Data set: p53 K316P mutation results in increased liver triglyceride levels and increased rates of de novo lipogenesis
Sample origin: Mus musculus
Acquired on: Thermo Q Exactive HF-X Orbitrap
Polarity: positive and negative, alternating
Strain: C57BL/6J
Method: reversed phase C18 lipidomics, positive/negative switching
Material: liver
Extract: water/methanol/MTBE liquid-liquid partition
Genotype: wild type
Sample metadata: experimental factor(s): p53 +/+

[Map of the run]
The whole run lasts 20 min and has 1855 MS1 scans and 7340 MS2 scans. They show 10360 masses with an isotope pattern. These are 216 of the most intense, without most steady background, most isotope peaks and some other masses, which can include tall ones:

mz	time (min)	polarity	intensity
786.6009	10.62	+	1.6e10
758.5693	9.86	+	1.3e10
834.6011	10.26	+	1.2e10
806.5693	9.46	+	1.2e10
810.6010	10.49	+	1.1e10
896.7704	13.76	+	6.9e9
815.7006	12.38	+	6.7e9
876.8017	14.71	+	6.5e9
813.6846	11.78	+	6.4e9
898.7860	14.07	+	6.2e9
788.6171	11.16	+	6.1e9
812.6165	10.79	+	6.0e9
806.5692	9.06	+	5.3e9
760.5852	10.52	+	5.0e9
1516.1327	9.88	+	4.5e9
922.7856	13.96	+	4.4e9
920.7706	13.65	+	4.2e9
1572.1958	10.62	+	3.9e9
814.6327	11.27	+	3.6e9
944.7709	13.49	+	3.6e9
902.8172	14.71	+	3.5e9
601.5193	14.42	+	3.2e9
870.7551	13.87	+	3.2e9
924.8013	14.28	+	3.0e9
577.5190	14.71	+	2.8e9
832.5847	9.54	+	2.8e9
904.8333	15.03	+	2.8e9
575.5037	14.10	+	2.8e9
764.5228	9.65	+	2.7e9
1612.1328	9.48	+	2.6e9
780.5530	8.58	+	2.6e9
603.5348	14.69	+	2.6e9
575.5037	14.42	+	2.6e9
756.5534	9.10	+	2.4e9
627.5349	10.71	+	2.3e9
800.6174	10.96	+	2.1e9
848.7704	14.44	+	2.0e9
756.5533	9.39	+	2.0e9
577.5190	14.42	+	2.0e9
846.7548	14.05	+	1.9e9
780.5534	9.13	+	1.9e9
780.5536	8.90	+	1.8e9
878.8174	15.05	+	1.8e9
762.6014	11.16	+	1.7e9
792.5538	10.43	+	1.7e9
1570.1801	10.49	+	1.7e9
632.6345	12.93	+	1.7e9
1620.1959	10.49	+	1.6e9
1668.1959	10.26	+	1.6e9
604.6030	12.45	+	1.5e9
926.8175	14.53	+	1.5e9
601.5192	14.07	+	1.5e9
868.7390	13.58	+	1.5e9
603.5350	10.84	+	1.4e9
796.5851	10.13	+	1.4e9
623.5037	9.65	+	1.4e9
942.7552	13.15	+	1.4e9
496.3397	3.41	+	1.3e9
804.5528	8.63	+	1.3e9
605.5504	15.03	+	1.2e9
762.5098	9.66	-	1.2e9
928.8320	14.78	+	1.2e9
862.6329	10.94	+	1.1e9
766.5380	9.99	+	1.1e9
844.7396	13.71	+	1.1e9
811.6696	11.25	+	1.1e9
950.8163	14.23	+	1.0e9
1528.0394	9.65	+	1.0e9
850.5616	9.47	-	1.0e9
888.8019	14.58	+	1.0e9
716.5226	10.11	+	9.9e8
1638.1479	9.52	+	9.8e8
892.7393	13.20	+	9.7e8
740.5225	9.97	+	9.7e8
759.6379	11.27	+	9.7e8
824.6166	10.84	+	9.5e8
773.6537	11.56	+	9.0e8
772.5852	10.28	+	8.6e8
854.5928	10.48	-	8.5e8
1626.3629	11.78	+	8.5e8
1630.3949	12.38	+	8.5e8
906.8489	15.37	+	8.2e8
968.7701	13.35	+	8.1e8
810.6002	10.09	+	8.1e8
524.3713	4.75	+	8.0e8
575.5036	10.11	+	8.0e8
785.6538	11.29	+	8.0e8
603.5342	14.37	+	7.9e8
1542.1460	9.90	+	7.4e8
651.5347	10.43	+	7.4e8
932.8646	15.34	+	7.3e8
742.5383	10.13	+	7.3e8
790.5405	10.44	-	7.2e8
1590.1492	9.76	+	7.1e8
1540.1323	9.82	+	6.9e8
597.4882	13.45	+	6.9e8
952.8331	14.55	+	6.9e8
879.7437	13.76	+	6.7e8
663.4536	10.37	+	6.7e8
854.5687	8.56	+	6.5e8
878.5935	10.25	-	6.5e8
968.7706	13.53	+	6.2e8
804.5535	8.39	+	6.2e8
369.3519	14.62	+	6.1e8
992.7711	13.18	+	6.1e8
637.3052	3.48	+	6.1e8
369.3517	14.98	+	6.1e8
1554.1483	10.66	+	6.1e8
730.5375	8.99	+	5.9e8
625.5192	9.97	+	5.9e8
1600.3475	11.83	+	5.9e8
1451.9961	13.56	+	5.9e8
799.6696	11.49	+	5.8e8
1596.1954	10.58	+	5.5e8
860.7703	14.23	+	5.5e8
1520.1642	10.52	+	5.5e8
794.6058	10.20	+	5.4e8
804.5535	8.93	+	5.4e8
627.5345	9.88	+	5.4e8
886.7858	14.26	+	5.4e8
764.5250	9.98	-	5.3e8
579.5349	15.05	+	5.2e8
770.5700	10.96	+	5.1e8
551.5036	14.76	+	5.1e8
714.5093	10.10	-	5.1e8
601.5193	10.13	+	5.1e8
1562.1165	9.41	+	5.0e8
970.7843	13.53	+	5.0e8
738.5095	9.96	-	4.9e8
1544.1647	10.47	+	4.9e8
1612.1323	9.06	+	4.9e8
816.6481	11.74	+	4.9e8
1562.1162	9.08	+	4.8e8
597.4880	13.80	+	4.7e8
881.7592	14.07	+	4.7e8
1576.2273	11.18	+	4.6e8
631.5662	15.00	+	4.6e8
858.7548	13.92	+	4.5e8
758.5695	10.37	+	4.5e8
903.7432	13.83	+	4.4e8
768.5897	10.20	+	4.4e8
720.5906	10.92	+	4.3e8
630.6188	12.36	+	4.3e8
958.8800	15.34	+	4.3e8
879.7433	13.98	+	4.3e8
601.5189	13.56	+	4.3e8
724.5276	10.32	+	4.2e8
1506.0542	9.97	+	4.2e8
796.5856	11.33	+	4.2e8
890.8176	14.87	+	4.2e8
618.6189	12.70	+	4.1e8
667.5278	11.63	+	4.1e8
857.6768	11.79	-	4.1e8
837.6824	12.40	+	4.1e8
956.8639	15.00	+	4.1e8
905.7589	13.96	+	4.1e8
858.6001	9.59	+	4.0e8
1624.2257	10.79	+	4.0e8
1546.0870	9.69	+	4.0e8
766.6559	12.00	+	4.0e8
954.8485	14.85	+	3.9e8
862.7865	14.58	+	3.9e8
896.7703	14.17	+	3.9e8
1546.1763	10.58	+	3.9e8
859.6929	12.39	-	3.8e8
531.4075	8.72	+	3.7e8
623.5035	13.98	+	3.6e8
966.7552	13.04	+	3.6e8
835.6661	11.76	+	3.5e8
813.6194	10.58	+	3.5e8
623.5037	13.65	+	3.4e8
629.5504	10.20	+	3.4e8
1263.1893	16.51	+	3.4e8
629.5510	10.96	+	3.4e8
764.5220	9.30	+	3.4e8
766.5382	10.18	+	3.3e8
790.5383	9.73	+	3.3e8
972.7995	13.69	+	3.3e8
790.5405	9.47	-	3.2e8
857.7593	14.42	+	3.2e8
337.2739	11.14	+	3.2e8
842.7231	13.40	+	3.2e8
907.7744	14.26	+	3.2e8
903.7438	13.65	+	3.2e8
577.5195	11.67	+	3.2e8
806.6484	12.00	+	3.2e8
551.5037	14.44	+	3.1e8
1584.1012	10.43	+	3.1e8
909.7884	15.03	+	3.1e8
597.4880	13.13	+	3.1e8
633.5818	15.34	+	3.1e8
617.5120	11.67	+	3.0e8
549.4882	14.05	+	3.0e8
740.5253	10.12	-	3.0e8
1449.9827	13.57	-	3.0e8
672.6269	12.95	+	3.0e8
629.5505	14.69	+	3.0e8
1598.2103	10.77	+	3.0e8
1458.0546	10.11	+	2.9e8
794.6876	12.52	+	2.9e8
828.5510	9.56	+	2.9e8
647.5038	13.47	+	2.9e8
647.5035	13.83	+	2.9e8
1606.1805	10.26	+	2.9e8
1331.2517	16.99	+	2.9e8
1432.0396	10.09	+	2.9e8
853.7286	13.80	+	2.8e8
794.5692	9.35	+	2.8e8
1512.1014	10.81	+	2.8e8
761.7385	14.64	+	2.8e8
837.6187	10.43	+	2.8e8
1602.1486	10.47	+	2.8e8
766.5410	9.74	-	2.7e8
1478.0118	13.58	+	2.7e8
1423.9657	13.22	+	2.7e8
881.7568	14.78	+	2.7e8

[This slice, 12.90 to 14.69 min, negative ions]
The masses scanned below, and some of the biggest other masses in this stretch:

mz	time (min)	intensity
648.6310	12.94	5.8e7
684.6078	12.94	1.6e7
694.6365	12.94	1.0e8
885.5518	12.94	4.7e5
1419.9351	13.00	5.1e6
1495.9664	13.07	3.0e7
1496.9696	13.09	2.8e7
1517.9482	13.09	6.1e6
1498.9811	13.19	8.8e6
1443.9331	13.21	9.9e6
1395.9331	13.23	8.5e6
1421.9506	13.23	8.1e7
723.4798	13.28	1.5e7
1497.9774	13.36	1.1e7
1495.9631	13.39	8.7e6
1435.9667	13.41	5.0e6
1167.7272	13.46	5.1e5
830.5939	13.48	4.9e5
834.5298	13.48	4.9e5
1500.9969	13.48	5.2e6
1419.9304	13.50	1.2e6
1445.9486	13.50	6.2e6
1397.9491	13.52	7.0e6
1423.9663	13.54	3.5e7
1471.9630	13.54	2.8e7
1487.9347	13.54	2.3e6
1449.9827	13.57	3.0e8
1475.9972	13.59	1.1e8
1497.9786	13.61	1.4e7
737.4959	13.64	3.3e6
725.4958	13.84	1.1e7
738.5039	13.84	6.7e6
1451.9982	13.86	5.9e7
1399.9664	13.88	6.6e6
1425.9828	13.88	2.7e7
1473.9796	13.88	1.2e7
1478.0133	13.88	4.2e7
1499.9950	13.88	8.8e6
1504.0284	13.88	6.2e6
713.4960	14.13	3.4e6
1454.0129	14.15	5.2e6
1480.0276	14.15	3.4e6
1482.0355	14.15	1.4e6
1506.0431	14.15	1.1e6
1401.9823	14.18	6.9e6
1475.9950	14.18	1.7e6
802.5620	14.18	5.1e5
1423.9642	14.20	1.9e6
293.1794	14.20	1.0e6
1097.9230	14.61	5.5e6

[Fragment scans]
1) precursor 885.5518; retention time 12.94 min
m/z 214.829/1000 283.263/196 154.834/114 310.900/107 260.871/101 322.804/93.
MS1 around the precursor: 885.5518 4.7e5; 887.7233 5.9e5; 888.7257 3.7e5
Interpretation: Tentative composition C47H82O13P-. Some main peaks are unassigned, so the spectrum may be mixed.

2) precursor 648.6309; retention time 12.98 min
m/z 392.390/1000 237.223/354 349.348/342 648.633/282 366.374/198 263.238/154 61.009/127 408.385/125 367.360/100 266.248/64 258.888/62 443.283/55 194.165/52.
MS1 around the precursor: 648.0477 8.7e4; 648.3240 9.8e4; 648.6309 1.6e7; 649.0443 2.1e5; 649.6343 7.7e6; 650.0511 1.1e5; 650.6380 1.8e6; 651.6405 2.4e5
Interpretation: Tentative: Cer 42:1;O2 (C42H83NO3, [M-H]-).

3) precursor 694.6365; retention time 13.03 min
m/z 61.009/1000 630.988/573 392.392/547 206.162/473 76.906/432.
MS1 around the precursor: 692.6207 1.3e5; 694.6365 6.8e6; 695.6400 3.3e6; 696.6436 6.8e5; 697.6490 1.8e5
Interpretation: Comes out with scan 2, and the two masses fit one molecule, C42H83NO3, as [M-H]- there and [M+HCOO]- here. The ion is then C43H84NO5-.

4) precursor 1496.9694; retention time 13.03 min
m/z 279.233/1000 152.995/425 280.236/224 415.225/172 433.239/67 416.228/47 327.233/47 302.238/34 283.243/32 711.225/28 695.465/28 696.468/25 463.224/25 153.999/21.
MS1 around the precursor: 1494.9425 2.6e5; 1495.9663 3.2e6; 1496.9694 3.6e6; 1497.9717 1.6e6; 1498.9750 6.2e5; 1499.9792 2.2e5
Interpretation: Probably CL 76:12, C85H142O17P2, as [M-H]-. The selected precursor is its M+1 isotope peak. Estimated probability 0.72.

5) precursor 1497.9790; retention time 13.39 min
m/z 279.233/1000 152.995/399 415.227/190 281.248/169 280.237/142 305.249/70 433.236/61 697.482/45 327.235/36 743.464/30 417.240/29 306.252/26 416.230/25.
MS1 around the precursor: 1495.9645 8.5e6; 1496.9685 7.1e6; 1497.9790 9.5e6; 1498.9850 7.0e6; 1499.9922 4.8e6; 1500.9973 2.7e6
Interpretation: Tentative composition C85H141O17P2-. The selected precursor is its M+2 isotope peak. Estimated probability 0.64.

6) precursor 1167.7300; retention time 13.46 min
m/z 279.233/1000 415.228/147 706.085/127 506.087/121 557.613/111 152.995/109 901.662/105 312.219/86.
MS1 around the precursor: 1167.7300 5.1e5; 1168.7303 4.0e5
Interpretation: Tentative composition C58H108N2O19P-. Estimated probability 0.59.
Structure candidates for C58H109N2O19P [M-H]-, most likely first: CCCCCCCCCCCC=CC(O)C(COP(=O)(O)OC1C(O)C(O)C(O)C(OC2(C(=O)O)CC(O)C(NC(C)=O)C(C(O)C(O)COC)O2)C1O)NC(=O)CCCCCCCCCCCCCCCCCCCCCCC (0.39); not listed (0.61)

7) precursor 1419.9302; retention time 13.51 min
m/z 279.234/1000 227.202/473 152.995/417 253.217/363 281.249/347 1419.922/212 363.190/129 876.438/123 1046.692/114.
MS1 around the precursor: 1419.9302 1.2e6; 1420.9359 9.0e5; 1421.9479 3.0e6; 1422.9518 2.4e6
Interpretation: Tentative composition C77H138NaO17P2-. This ion alone may not settle the call. Estimated probability 0.69.

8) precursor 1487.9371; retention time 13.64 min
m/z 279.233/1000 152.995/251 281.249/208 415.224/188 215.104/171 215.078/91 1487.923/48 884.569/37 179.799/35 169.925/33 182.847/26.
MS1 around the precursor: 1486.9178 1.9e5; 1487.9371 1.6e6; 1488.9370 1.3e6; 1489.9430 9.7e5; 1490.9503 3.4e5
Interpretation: Tentative composition C77H140F3O19P2-. This ion alone may not settle the call. Estimated probability 0.50.

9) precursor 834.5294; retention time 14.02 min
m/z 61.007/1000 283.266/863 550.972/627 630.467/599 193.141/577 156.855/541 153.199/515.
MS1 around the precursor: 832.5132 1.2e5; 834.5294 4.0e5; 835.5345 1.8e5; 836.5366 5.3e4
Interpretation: Tentative composition C46H77NO10P-. Some main peaks are unassigned, so the spectrum may be mixed.

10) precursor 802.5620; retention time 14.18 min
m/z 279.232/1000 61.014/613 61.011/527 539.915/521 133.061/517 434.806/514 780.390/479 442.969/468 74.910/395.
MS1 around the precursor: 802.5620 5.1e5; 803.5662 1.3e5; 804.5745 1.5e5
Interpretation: Tentative composition C43H81NO10P-. Some main peaks are unassigned, so the spectrum may be mixed.

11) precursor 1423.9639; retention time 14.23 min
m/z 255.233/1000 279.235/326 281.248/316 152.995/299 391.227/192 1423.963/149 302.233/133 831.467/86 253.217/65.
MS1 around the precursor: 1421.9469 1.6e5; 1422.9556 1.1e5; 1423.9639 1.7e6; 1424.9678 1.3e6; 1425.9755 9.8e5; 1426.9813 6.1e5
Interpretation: Tentative composition C79H141O17P2-. A better scan would help confirm this. Estimated probability 0.70.

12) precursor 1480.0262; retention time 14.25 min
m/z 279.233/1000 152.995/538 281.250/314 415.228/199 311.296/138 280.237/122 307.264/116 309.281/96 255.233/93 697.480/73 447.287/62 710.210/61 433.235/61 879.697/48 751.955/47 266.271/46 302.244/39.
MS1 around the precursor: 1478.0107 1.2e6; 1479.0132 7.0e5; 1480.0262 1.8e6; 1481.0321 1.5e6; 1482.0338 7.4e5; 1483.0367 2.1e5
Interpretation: A weak lead: CL 74:6, C83H150O17P2, [M-H]-. A better scan would help confirm this. Estimated probability 0.57.

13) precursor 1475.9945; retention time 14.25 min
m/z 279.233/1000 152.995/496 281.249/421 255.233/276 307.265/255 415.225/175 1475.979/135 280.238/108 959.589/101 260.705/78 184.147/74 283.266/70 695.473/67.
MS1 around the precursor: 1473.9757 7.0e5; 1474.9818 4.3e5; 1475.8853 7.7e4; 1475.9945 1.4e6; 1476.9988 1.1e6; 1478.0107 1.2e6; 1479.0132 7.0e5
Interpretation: Fragment formulas: 415.225 C21H36O6P-, 307.265 C20H35O2-, 283.266 C18H35O2-, 281.249 C18H33O2-, 279.233 C18H31O2-, 255.233 C16H31O2-. Tentative composition C83H145O17P2-. Estimated probability 0.76.

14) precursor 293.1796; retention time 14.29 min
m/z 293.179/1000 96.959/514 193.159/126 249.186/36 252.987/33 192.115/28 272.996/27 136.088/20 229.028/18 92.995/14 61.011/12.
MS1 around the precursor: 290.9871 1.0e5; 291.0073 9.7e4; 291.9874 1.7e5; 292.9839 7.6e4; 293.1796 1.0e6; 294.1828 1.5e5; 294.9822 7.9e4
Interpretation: Likely formula C14H30O4S ([M-H]-, ion C14H29O4S-).

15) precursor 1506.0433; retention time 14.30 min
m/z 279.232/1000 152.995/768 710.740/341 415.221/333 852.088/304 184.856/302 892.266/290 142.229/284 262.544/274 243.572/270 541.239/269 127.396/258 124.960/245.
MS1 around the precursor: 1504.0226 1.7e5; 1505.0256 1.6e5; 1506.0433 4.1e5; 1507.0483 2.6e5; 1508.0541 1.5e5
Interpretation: Tentative composition C85H151O17P2-. Some main peaks are unassigned, so the spectrum may be mixed.

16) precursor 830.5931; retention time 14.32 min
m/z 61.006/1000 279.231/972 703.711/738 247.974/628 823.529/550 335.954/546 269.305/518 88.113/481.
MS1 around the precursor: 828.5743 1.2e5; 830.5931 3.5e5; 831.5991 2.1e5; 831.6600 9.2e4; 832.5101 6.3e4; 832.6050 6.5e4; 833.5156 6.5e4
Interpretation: Tentative composition C45H85NO10P-. Some main peaks are unassigned, so the spectrum may be mixed.

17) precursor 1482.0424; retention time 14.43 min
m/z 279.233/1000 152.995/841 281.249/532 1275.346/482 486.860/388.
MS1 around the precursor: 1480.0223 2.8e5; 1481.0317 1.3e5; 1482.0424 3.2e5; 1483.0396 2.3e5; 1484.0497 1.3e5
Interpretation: A weak lead: CL 74:5, C83H152O17P2, [M-H]-.

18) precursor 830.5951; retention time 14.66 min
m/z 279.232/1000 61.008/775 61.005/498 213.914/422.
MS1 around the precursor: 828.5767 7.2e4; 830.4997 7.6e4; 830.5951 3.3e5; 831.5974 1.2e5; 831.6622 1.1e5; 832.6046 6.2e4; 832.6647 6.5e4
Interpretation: Tentative composition C45H85NO10P-. A better scan would help confirm this.

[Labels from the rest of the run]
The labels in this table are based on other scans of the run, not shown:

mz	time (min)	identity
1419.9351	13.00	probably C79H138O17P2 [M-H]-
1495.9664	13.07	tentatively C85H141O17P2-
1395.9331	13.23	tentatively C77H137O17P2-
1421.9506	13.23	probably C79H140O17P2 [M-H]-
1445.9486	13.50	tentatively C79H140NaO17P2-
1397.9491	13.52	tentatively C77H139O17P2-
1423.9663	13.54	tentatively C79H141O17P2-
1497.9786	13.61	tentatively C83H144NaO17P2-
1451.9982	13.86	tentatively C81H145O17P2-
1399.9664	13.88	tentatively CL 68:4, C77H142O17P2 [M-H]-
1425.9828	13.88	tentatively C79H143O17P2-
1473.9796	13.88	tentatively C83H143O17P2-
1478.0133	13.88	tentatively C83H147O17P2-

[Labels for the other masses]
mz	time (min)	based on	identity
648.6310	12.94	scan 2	tentatively Cer 42:1;O2 or an isomer, C42H83NO3 [M-H]-
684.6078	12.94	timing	probably [M+Cl]- of the molecule that gives 648.6310 (tentatively Cer 42:1;O2 or an isomer)
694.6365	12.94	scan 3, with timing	probably [M+HCOO]- of the molecule that gives 648.6310 (tentatively Cer 42:1;O2 or an isomer)
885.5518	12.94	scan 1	tentatively C47H82O13P- (the spectrum may be mixed)
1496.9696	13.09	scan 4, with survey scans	probably an isotope peak of 1495.9664
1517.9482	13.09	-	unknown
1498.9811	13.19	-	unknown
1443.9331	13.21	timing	probably [M+Na-2H]- of the molecule that gives 1421.9506 (C79H140O17P2)
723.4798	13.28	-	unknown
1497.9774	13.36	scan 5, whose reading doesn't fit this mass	unknown
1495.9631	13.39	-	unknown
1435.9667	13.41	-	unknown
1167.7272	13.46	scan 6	tentatively C58H108N2O19P-
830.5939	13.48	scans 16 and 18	tentatively C45H85NO10P- (the spectrum may be mixed)
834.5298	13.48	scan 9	tentatively C46H77NO10P- (the spectrum may be mixed)
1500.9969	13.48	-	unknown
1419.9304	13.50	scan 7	tentatively C77H138NaO17P2-
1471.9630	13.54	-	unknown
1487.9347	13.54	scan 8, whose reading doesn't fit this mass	unknown
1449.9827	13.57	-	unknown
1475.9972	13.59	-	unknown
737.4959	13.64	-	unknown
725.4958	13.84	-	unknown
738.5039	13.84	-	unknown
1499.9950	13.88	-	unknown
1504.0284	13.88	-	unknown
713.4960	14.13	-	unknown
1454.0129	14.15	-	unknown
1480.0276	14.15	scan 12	tentatively CL 74:6, C83H150O17P2 [M-H]-
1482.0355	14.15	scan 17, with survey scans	probably an isotope peak of 1480.0276, and not the ion that its scan alone suggests
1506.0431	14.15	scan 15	tentatively C85H151O17P2- (the spectrum may be mixed)
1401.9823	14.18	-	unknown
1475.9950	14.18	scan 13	tentatively C83H145O17P2-
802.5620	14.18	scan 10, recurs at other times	tentatively C43H81NO10P- (the spectrum may be mixed) (perhaps background, or a peak's tail)
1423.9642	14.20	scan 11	tentatively C79H141O17P2-
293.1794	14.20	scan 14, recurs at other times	probably C14H30O4S [M-H]- (perhaps background, or a peak's tail)
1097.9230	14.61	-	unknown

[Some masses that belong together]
- At 12.94 min, 3 masses probably come from one molecule, tentatively Cer 42:1;O2 or an isomer (C42H83NO3): 648.6310 [M-H]-, 694.6365 [M+HCOO]- and 684.6078 [M+Cl]-.
- At 13.23 min, 2 masses probably come from one molecule, C79H140O17P2: 1421.9506 [M-H]- and 1443.9331 [M+Na-2H]-.